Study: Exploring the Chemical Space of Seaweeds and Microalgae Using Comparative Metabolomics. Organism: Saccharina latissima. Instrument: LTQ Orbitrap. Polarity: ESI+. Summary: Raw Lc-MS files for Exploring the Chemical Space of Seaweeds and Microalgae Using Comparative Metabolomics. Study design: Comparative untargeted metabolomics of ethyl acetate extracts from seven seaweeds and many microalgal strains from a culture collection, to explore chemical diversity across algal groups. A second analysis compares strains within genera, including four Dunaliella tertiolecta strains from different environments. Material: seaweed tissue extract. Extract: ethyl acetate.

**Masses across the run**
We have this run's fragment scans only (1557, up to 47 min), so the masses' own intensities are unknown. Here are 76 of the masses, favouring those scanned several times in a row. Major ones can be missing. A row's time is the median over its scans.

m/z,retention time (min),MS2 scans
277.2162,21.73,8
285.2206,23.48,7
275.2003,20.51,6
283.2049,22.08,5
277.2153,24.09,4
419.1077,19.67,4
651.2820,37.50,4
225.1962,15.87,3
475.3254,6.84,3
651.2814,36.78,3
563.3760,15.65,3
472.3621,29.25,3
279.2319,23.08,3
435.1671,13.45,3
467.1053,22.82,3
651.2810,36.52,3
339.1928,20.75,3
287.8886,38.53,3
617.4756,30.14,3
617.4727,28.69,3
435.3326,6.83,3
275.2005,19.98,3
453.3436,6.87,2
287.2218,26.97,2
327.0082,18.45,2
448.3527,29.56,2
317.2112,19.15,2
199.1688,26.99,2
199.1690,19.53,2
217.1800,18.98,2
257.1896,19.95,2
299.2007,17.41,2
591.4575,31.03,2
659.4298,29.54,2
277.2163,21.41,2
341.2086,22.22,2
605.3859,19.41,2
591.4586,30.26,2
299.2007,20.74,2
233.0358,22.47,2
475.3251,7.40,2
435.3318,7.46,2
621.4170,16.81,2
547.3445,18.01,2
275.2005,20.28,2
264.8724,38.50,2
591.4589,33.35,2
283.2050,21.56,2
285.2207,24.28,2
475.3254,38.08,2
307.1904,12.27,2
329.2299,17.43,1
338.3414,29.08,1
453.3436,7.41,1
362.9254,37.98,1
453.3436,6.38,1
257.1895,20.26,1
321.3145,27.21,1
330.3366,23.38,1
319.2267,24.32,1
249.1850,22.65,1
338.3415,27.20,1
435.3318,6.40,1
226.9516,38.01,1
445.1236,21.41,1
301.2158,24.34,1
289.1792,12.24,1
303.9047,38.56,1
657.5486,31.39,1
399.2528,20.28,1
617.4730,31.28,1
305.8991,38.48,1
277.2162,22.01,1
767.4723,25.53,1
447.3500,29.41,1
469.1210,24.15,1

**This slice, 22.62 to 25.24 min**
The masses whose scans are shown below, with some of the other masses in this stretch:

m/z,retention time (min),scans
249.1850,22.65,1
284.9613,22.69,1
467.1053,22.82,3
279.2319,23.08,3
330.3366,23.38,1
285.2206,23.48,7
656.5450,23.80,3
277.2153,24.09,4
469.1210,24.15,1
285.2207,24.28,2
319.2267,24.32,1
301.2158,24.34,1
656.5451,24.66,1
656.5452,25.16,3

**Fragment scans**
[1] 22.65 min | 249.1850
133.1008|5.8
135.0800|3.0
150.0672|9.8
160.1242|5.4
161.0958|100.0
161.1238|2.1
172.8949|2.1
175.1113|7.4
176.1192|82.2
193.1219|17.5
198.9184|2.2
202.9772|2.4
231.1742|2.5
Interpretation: Composition C16H25O2+; not identified further. Estimated probability 0.96.
Annotated peaks:
193.1219 C12H17O2+ loss of C4H8
176.1192 C12H16O+•
175.1113 C12H15O+ loss of C4H10O
161.0958 C11H13O+ loss of C5H12O
133.1008 C10H13+ loss of C6H12O2

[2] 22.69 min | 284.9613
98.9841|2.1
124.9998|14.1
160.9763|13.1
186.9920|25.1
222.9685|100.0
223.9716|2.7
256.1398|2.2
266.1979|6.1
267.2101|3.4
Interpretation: [M+H]+ of Tris(2-chloroethyl) phosphate (C6H12Cl3O4P); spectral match. O=P(OCCCl)(OCCCl)OCCCl

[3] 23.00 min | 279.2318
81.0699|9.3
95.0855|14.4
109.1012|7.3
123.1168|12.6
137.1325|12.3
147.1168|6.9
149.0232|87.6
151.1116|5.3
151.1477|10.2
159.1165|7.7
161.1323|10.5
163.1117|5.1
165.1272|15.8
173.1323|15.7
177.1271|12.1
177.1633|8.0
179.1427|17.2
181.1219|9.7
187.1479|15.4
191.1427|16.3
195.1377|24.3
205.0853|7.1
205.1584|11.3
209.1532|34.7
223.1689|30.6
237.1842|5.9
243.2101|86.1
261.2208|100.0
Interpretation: Ion formula probably C18H31O2+. Estimated probability 0.80.
Annotated peaks:
261.2208 C18H29O+ loss of H2O
243.2101 C18H27+ loss of 2 H2O
237.1842 C15H25O2+ loss of C3H6
223.1689 C14H23O2+ loss of C4H8
209.1532 C13H21O2+ loss of C5H10
205.1584 C14H21O+ loss of C4H10O
195.1377 C12H19O2+ loss of C6H12
191.1427 C13H19O+ loss of C5H12O
181.1219 C11H17O2+ loss of C7H14
179.1427 C12H19O+ loss of C6H12O
177.1633 C13H21+ loss of C5H10O2
177.1271 C12H17O+ loss of C6H14O
165.1272 C11H17O+ loss of C7H14O
163.1117 C11H15O+ loss of C7H16O
161.1323 C12H17+ loss of C6H14O2
151.1477 C11H19+ loss of C7H12O2
151.1116 C10H15O+ loss of C8H16O
147.1168 C11H15+ loss of C7H16O2
137.1325 C10H17+ loss of C8H14O2
123.1168 C9H15+ loss of C9H16O2
109.1012 C8H13+ loss of C10H18O2
95.0855 C7H11+ loss of C11H20O2
81.0699 C6H9+ loss of C12H22O2

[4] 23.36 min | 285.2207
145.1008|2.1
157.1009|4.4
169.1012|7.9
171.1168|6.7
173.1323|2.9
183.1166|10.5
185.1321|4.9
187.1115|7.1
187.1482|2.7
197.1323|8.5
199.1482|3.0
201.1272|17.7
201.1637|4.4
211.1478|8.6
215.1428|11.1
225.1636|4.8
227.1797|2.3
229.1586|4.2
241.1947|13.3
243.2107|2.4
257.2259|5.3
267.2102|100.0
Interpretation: Ion formula probably C20H29O+. Estimated probability 0.82.
Annotated peaks:
267.2102 C20H27+ loss of H2O
257.2259 C19H29+ loss of CO
241.1947 C18H25+ loss of C2H4O
229.1586 C16H21O+ loss of C4H8
225.1636 C17H21+ loss of C3H8O
215.1428 C15H19O+ loss of C5H10
211.1478 C16H19+ loss of C4H10O
201.1637 C15H21+ loss of C5H8O
201.1272 C14H17O+ loss of C6H12
197.1323 C15H17+ loss of C5H12O
187.1115 C13H15O+ loss of C7H14
185.1321 C14H17+ loss of C6H12O
183.1166 C14H15+ loss of C6H14O
171.1168 C13H15+ loss of C7H14O
169.1012 C13H13+ loss of C7H16O
157.1009 C12H13+ loss of C8H16O

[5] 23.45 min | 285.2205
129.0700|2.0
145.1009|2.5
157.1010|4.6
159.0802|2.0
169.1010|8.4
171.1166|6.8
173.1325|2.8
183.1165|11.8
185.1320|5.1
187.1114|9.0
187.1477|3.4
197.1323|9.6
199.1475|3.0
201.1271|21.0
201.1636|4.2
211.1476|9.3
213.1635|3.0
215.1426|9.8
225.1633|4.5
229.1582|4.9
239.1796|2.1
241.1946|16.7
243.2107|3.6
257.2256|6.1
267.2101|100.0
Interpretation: Ion formula probably C20H29O+. Estimated probability 0.82.
Annotated peaks:
267.2101 C20H27+ loss of H2O
257.2256 C19H29+ loss of CO
241.1946 C18H25+ loss of C2H4O
229.1582 C16H21O+ loss of C4H8
225.1633 C17H21+ loss of C3H8O
215.1426 C15H19O+ loss of C5H10
211.1476 C16H19+ loss of C4H10O
201.1636 C15H21+ loss of C5H8O
201.1271 C14H17O+ loss of C6H12
197.1323 C15H17+ loss of C5H12O
187.1114 C13H15O+ loss of C7H14
185.1320 C14H17+ loss of C6H12O
183.1165 C14H15+ loss of C6H14O
171.1166 C13H15+ loss of C7H14O
169.1010 C13H13+ loss of C7H16O
157.1010 C12H13+ loss of C8H16O

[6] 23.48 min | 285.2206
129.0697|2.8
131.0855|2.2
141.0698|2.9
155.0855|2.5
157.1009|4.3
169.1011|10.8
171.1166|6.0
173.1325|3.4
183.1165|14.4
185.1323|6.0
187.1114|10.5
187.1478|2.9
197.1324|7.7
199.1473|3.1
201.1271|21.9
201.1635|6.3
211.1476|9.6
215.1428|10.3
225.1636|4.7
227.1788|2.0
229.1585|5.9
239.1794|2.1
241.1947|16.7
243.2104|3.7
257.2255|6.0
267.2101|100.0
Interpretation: Ion formula probably C20H29O+. Estimated probability 0.82.
Annotated peaks:
267.2101 C20H27+ loss of H2O
257.2255 C19H29+ loss of CO
241.1947 C18H25+ loss of C2H4O
229.1585 C16H21O+ loss of C4H8
225.1636 C17H21+ loss of C3H8O
215.1428 C15H19O+ loss of C5H10
211.1476 C16H19+ loss of C4H10O
201.1635 C15H21+ loss of C5H8O
201.1271 C14H17O+ loss of C6H12
197.1324 C15H17+ loss of C5H12O
187.1114 C13H15O+ loss of C7H14
185.1323 C14H17+ loss of C6H12O
183.1165 C14H15+ loss of C6H14O
171.1166 C13H15+ loss of C7H14O
169.1011 C13H13+ loss of C7H16O
157.1009 C12H13+ loss of C8H16O

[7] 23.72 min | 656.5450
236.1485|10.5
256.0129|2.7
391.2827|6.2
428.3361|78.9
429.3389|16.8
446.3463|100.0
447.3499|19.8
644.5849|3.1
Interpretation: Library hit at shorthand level: DGTS 14:0_14:0 | C38H73NO7 | [M+H]+.
Annotated peaks:
446.3463 C24H48NO6+
428.3361 C24H46NO5+
236.1485 C10H22NO5+

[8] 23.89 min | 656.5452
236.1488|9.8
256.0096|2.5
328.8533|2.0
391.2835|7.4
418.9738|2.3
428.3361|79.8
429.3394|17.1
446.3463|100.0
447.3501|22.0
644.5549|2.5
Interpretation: Ion formula probably C38H74NO7+.
Annotated peaks:
446.3463 C24H48NO6+
428.3361 C24H46NO5+
236.1488 C10H22NO5+

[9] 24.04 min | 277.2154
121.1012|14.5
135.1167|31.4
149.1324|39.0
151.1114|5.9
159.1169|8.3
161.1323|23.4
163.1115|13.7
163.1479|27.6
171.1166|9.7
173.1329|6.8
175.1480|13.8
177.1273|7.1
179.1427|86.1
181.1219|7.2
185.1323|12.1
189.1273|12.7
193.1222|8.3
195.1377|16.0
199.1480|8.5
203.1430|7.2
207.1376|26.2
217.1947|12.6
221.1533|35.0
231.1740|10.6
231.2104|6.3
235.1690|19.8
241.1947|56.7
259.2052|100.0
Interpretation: Ion formula probably C18H29O2+. Estimated probability 0.80.
Annotated peaks:
259.2052 C18H27O+ loss of H2O
241.1947 C18H25+ loss of 2 H2O
235.1690 C15H23O2+ loss of C3H6
231.2104 C17H27+ loss of CH2O2
231.1740 C16H23O+ loss of C2H6O
221.1533 C14H21O2+ loss of C4H8
217.1947 C16H25+ loss of C2H4O2
207.1376 C13H19O2+ loss of C5H10
203.1430 C14H19O+ loss of C4H10O
199.1480 C15H19+
195.1377 C12H19O2+ loss of C6H10
193.1222 C12H17O2+ loss of C6H12
189.1273 C13H17O+ loss of C5H12O
181.1219 C11H17O2+ loss of C7H12
179.1427 C12H19O+ loss of C6H10O
177.1273 C12H17O+ loss of C6H12O
175.1480 C13H19+ loss of C5H10O2
173.1329 C13H17+ loss of C5H12O2
163.1479 C12H19+ loss of C6H10O2
163.1115 C11H15O+ loss of C7H14O
161.1323 C12H17+ loss of C6H12O2
159.1169 C12H15+ loss of C6H14O2
151.1114 C10H15O+ loss of C8H14O
149.1324 C11H17+ loss of C7H12O2
135.1167 C10H15+ loss of C8H14O2
121.1012 C9H13+ loss of C9H16O2

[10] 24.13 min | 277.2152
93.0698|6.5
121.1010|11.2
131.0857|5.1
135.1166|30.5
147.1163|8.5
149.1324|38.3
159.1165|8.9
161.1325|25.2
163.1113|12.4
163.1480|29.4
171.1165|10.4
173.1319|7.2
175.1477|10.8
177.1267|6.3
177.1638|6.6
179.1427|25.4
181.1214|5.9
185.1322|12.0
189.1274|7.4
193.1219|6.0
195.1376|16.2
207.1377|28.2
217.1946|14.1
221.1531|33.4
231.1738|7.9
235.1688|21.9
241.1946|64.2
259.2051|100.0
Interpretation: Tentatively the lipid FA 18:4 (C18H28O2, [M+H]+). Estimated probability 0.51.
Annotated peaks:
259.2051 C18H27O+ loss of H2O
241.1946 C18H25+ loss of 2 H2O
235.1688 C15H23O2+ loss of C3H6
231.1738 C16H23O+ loss of C2H6O
221.1531 C14H21O2+ loss of C4H8
217.1946 C16H25+ loss of C2H4O2
207.1377 C13H19O2+ loss of C5H10
195.1376 C12H19O2+ loss of C6H10
193.1219 C12H17O2+ loss of C6H12
189.1274 C13H17O+ loss of C5H12O
181.1214 C11H17O2+ loss of C7H12
179.1427 C12H19O+ loss of C6H10O
177.1638 C13H21+ loss of C5H8O2
177.1267 C12H17O+ loss of C6H12O
175.1477 C13H19+ loss of C5H10O2
173.1319 C13H17+ loss of C5H12O2
163.1480 C12H19+ loss of C6H10O2
163.1113 C11H15O+ loss of C7H14O
161.1325 C12H17+ loss of C6H12O2
159.1165 C12H15+ loss of C6H14O2
149.1324 C11H17+ loss of C7H12O2
147.1163 C11H15+ loss of C7H14O2
135.1166 C10H15+ loss of C8H14O2
131.0857 C10H11+ loss of C8H18O2
121.1010 C9H13+ loss of C9H16O2
93.0698 C7H9+ loss of C11H20O2

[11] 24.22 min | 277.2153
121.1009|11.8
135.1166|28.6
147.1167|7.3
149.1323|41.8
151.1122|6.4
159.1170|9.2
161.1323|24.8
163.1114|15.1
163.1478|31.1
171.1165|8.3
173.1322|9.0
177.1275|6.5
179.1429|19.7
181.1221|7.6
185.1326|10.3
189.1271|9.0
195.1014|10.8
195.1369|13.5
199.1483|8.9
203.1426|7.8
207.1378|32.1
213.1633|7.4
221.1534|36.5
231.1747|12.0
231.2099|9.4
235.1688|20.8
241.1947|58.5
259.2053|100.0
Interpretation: Likely formula C18H28O2 ([M+H]+, ion C18H29O2+). Estimated probability 0.85.
Annotated peaks:
259.2053 C18H27O+ loss of H2O
241.1947 C18H25+ loss of 2 H2O
235.1688 C15H23O2+ loss of C3H6
231.2099 C17H27+ loss of CH2O2
231.1747 C16H23O+ loss of C2H6O
221.1534 C14H21O2+ loss of C4H8
213.1633 C16H21+
207.1378 C13H19O2+ loss of C5H10
203.1426 C14H19O+ loss of C4H10O
199.1483 C15H19+
189.1271 C13H17O+ loss of C5H12O
181.1221 C11H17O2+ loss of C7H12
179.1429 C12H19O+ loss of C6H10O
177.1275 C12H17O+ loss of C6H12O
173.1322 C13H17+ loss of C5H12O2
163.1478 C12H19+ loss of C6H10O2
163.1114 C11H15O+ loss of C7H14O
161.1323 C12H17+ loss of C6H12O2
159.1170 C12H15+ loss of C6H14O2
151.1122 C10H15O+ loss of C8H14O
149.1323 C11H17+ loss of C7H12O2
147.1167 C11H15+ loss of C7H14O2
135.1166 C10H15+ loss of C8H14O2
121.1009 C9H13+ loss of C9H16O2

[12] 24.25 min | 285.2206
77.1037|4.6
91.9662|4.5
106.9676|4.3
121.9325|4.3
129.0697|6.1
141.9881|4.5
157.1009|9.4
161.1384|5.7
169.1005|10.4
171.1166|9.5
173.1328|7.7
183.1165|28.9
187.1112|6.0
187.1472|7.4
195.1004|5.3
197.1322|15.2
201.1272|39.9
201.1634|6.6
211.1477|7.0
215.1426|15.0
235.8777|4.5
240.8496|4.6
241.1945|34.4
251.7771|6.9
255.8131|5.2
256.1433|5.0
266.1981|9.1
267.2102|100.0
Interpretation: Ion formula probably C20H29O+. Estimated probability 0.82.
Annotated peaks:
267.2102 C20H27+ loss of H2O
241.1945 C18H25+ loss of C2H4O
215.1426 C15H19O+ loss of C5H10
211.1477 C16H19+ loss of C4H10O
201.1634 C15H21+ loss of C5H8O
201.1272 C14H17O+ loss of C6H12
197.1322 C15H17+ loss of C5H12O
187.1472 C14H19+ loss of C6H10O
187.1112 C13H15O+ loss of C7H14
183.1165 C14H15+ loss of C6H14O
173.1328 C13H17+ loss of C7H12O
171.1166 C13H15+ loss of C7H14O
169.1005 C13H13+ loss of C7H16O
157.1009 C12H13+ loss of C8H16O
129.0697 C10H9+ loss of C10H20O

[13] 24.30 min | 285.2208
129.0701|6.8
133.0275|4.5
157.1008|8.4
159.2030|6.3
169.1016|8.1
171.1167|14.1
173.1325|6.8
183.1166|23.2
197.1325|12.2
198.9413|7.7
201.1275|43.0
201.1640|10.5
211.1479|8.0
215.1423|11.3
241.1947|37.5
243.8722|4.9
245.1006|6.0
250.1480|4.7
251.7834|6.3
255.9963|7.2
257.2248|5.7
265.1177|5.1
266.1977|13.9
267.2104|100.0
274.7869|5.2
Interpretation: Ion formula probably C20H29O+. Estimated probability 0.82.
Annotated peaks:
267.2104 C20H27+ loss of H2O
241.1947 C18H25+ loss of C2H4O
215.1423 C15H19O+ loss of C5H10
211.1479 C16H19+ loss of C4H10O
201.1640 C15H21+ loss of C5H8O
201.1275 C14H17O+ loss of C6H12
197.1325 C15H17+ loss of C5H12O
183.1166 C14H15+ loss of C6H14O
173.1325 C13H17+ loss of C7H12O
171.1167 C13H15+ loss of C7H14O
169.1016 C13H13+ loss of C7H16O
157.1008 C12H13+ loss of C8H16O
129.0701 C10H9+ loss of C10H20O

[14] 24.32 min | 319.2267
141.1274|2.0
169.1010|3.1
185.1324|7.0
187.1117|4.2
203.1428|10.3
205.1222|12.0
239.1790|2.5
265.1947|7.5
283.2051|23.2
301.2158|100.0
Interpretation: Composition C20H31O3+; not identified further. Estimated probability 1.00.
Annotated peaks:
301.2158 C20H29O2+ loss of H2O
283.2051 C20H27O+ loss of 2 H2O
265.1947 C20H25+ loss of 3 H2O
205.1222 C13H17O2+ loss of C7H14O
203.1428 C14H19O+ loss of C6H12O2
187.1117 C13H15O+ loss of C7H16O2
185.1324 C14H17+ loss of C6H14O3

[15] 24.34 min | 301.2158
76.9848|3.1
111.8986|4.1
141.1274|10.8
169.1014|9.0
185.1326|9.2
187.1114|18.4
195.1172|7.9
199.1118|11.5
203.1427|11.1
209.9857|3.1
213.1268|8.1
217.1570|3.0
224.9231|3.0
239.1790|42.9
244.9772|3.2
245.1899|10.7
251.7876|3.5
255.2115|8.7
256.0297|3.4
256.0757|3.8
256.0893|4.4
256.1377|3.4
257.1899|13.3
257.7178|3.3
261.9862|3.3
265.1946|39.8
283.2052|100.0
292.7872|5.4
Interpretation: Composition C20H29O2+; not identified further. Estimated probability 0.90.
Annotated peaks:
283.2052 C20H27O+ loss of H2O
265.1946 C20H25+ loss of 2 H2O
257.1899 C18H25O+ loss of C2H4O
255.2115 C19H27+ loss of CH2O2
245.1899 C17H25O+ loss of C3H4O
239.1790 C18H23+ loss of C2H6O2
213.1268 C15H17O+ loss of C5H12O
203.1427 C14H19O+ loss of C6H10O
199.1118 C14H15O+ loss of C6H14O
187.1114 C13H15O+ loss of C7H14O
185.1326 C14H17+ loss of C6H12O2
169.1014 C13H13+ loss of C7H16O2
141.1274 C9H17O+ loss of C11H12O

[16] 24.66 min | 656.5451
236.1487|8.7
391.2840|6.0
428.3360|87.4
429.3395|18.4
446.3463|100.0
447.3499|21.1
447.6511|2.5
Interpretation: DGTS 14:0_14:0, C38H73NO7, [M+H]+ (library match).
Annotated peaks:
446.3463 C24H48NO6+
428.3360 C24H46NO5+
236.1487 C10H22NO5+

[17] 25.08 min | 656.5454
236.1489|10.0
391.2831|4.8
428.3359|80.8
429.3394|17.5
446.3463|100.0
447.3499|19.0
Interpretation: Ion formula probably C38H74NO7+.
Annotated peaks:
446.3463 C24H48NO6+
428.3359 C24H46NO5+
236.1489 C10H22NO5+

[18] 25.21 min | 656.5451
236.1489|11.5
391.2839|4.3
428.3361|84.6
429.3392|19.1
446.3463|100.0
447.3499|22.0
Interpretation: Ion formula probably C38H74NO7+.
Annotated peaks:
446.3463 C24H48NO6+
428.3361 C24H46NO5+
236.1489 C10H22NO5+

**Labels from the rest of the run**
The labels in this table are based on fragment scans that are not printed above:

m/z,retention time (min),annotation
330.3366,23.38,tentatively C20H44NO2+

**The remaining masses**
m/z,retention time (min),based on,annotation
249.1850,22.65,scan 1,C16H25O2+
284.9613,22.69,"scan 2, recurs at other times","putatively Tris(2-chloroethyl) phosphate, C6H12Cl3O4P [M+H]+, usually a lab contaminant (perhaps background, or a peak's tail)"
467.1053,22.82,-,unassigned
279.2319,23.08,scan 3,tentatively C18H31O2+
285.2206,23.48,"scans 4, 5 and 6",tentatively C20H29O+
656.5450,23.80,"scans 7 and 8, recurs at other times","putatively DGTS 14:0_14:0, C38H73NO7 [M+H]+ (perhaps background, or a peak's tail)"
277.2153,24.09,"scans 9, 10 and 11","tentatively FA 18:4, C18H28O2 [M+H]+"
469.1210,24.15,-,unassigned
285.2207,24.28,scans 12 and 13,tentatively C20H29O+
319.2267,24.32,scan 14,C20H31O3+
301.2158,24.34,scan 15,C20H29O2+
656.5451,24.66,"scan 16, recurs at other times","putatively DGTS 14:0_14:0, C38H73NO7 [M+H]+ (perhaps background, or a peak's tail)"
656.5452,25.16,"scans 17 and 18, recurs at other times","tentatively C38H74NO7+ (perhaps background, or a peak's tail)"